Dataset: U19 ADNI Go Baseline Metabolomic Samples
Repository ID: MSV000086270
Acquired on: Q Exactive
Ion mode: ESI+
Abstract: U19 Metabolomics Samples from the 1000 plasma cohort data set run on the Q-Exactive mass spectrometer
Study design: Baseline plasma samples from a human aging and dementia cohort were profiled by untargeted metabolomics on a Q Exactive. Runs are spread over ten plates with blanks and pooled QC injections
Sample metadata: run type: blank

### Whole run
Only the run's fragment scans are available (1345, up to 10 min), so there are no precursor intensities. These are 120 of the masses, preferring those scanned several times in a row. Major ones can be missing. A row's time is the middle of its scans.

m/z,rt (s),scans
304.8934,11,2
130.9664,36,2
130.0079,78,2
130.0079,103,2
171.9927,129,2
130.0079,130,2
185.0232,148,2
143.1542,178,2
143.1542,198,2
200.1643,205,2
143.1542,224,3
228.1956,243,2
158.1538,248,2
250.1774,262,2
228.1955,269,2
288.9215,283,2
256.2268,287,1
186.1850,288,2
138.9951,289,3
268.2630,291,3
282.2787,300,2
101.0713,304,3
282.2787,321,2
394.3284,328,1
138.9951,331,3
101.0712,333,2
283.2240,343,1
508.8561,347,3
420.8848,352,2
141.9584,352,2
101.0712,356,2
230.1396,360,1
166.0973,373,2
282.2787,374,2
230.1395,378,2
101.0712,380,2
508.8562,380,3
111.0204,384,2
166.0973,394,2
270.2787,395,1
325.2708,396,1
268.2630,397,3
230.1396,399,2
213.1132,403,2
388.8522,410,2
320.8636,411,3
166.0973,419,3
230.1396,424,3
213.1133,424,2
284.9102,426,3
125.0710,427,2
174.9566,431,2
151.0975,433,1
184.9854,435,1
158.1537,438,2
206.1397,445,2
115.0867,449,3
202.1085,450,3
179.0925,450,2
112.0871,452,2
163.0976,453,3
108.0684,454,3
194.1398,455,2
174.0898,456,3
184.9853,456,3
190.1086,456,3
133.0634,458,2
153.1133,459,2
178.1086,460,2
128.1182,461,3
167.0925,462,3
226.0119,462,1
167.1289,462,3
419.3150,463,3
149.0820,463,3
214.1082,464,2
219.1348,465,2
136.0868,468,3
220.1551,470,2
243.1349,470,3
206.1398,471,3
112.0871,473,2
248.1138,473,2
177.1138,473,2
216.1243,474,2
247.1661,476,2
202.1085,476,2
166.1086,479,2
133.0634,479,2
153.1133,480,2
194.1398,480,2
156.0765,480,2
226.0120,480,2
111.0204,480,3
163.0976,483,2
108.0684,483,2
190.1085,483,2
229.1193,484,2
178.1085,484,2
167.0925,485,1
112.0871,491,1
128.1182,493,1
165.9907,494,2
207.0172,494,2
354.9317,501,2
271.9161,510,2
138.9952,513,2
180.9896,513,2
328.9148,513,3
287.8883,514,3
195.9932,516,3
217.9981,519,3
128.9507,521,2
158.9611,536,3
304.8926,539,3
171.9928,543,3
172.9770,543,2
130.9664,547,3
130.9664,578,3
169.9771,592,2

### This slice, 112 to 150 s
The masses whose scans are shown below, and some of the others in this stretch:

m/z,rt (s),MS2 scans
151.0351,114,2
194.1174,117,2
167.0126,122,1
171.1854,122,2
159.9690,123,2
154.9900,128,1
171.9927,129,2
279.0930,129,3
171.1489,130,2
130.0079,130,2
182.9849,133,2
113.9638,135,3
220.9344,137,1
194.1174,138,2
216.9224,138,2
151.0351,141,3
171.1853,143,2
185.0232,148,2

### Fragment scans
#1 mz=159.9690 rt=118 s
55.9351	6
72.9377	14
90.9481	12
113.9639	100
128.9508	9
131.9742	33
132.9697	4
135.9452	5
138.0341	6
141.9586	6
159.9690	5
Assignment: Reads as inorganic or metal-containing ion.

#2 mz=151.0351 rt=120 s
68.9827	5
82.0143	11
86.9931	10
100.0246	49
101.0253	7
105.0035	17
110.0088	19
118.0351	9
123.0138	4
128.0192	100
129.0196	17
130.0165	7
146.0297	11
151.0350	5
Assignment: Probably not a sample metabolite as such: magnesium adduct ion, MgC5H7N2O2+.

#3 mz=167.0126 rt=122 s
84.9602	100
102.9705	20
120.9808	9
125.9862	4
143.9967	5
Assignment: Reads as inorganic or metal-containing ion.

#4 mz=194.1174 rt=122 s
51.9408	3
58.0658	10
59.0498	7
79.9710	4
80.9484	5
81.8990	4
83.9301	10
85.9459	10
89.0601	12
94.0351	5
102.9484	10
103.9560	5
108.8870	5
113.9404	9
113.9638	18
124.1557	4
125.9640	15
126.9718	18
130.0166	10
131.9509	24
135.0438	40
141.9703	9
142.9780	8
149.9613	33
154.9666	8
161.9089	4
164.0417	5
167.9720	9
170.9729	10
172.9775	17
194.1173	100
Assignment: The ion is C11H16NO2+. A better scan would help confirm this.

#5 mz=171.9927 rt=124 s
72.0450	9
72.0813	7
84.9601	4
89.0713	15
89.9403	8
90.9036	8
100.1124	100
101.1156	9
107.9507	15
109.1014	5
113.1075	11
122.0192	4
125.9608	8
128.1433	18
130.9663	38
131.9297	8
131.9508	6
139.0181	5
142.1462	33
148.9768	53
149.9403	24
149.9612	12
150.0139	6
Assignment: Reads as inorganic or metal-containing ion.

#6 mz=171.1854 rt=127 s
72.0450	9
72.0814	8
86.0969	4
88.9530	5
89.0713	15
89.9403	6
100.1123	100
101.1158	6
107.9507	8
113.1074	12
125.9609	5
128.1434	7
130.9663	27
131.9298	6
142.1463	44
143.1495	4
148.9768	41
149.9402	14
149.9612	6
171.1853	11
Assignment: C10H23N2+; most likely C10H22N2 as [M+H]+. No structure assigned.
Ranked candidates for C10H22N2 [M+H]+: N,N,N',N'-tetraethylethene-1,2-diamine, CCN(C=CN(CC)CC)CC 0.17; none of these 0.83
Peak assignments: 72.0814 C4H10N+ loss of C6H13N; 86.0969 C5H12N+ loss of C5H11N; 100.1123 C6H14N+ loss of C4H9N; 113.1074 C6H13N2+ loss of C4H10; 128.1434 C8H18N+ loss of C2H5N; 171.1853 C10H23N2+ (precursor)

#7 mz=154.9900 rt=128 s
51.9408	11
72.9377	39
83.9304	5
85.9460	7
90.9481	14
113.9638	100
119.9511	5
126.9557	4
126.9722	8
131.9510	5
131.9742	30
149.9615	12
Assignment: Reads as inorganic or metal-containing ion.

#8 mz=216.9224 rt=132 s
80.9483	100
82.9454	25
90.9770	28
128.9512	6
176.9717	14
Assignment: Probably not a sample metabolite as such: salt cluster ion, C2O2ClF3Na3+.

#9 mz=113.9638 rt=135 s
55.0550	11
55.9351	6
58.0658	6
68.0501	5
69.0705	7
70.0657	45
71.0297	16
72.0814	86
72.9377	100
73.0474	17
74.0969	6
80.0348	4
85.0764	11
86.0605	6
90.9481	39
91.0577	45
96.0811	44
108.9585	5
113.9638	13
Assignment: Probably not a sample metabolite as such: iron adduct ion, FeC2H4NO+. A better scan would help confirm this.

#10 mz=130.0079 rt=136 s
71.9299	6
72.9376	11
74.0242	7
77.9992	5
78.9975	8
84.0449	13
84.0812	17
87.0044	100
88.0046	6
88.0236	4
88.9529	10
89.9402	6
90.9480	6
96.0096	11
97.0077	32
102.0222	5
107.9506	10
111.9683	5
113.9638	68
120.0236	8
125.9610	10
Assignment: No annotation.

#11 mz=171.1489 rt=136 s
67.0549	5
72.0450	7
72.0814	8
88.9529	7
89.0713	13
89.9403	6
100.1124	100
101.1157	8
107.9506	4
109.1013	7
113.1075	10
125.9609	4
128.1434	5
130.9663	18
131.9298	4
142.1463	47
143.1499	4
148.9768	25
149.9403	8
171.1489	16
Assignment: C9H19N2O+; most likely C9H18N2O as [M+H]+. No structure assigned.
Peak assignments: 67.0549 C5H7+ loss of C4H12N2O; 72.0450 C3H6NO+ loss of C6H13N; 72.0814 C4H10N+ loss of C5H9NO; 89.0713 C3H9N2O+ loss of C6H10; 100.1124 C6H14N+ loss of C3H5NO; 109.1013 C8H13+ loss of CH6N2O; 113.1075 C6H13N2+ loss of C3H6O; 128.1434 C8H18N+ loss of HNCO; 171.1489 C9H19N2O+ (precursor)

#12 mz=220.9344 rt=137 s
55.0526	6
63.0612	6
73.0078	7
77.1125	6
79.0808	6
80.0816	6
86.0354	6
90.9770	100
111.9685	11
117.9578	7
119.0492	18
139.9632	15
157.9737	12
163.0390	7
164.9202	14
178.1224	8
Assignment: Reads as inorganic or metal-containing ion.

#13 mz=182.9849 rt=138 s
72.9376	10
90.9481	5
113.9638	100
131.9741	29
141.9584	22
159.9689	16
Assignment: Reads as inorganic or metal-containing ion.

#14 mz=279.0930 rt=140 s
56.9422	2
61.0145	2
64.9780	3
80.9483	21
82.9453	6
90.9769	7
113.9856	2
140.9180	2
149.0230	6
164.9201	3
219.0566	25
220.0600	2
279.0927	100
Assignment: Best ion formula, uncertain: C18H16OP+. A better scan would help confirm this.

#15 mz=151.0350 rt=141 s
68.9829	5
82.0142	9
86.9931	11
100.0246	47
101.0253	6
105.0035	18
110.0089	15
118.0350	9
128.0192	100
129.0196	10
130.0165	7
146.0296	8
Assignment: Probably not a sample metabolite as such: magnesium adduct ion, MgC5H7N2O2+.

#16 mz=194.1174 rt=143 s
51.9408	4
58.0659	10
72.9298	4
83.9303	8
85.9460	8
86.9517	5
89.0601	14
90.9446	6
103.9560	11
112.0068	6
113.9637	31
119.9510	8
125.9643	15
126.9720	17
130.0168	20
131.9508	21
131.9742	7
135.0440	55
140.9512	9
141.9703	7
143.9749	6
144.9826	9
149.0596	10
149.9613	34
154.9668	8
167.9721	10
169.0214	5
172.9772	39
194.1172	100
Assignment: The ion is C11H16NO2+. A better scan would help confirm this. Much of the strong signal is not assigned to this ion.

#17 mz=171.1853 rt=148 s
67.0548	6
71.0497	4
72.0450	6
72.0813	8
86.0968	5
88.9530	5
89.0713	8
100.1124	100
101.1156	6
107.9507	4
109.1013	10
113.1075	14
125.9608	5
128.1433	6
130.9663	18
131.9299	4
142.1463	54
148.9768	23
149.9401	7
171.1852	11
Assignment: C10H23N2+; most likely C10H22N2 as [M+H]+. No structure assigned.
Ranked candidates for C10H22N2 [M+H]+: N,N,N',N'-tetraethylethene-1,2-diamine, CCN(C=CN(CC)CC)CC 0.17; none of these 0.83
Peak assignments: 67.0548 C5H7+; 72.0813 C4H10N+ loss of C6H13N; 86.0968 C5H12N+ loss of C5H11N; 100.1124 C6H14N+ loss of C4H9N; 113.1075 C6H13N2+ loss of C4H10; 128.1433 C8H18N+ loss of C2H5N; 171.1852 C10H23N2+ (precursor)

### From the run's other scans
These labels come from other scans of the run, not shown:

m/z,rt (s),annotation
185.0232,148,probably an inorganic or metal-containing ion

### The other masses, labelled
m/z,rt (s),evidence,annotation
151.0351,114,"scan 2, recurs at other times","probably a magnesium adduct ion (perhaps background, or a peak's tail)"
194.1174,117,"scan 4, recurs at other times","probably C11H16NO2+ (perhaps background, or a peak's tail)"
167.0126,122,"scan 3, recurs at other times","probably an inorganic or metal-containing ion (perhaps background, or a peak's tail)"
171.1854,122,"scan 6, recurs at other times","probably C10H22N2 [M+H]+ (perhaps background, or a peak's tail)"
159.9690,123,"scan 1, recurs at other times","probably an inorganic or metal-containing ion (perhaps background, or a peak's tail)"
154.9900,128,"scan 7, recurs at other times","probably an inorganic or metal-containing ion (perhaps background, or a peak's tail)"
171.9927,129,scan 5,probably an inorganic or metal-containing ion
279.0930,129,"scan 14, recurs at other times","tentatively C18H16OP+ (perhaps background, or a peak's tail)"
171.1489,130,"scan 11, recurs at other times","probably C9H18N2O [M+H]+ (perhaps background, or a peak's tail)"
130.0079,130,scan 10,unknown
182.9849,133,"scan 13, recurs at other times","probably an inorganic or metal-containing ion (perhaps background, or a peak's tail)"
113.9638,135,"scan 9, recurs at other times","probably an iron adduct ion (perhaps background, or a peak's tail)"
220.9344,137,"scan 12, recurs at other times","probably an inorganic or metal-containing ion (perhaps background, or a peak's tail)"
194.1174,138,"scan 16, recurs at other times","probably C11H16NO2+ (the spectrum may be mixed) (perhaps background, or a peak's tail)"
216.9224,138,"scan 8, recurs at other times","probably a salt cluster ion (perhaps background, or a peak's tail)"
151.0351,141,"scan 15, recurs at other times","probably a magnesium adduct ion (perhaps background, or a peak's tail)"
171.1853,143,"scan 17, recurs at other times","probably C10H22N2 [M+H]+ (perhaps background, or a peak's tail)"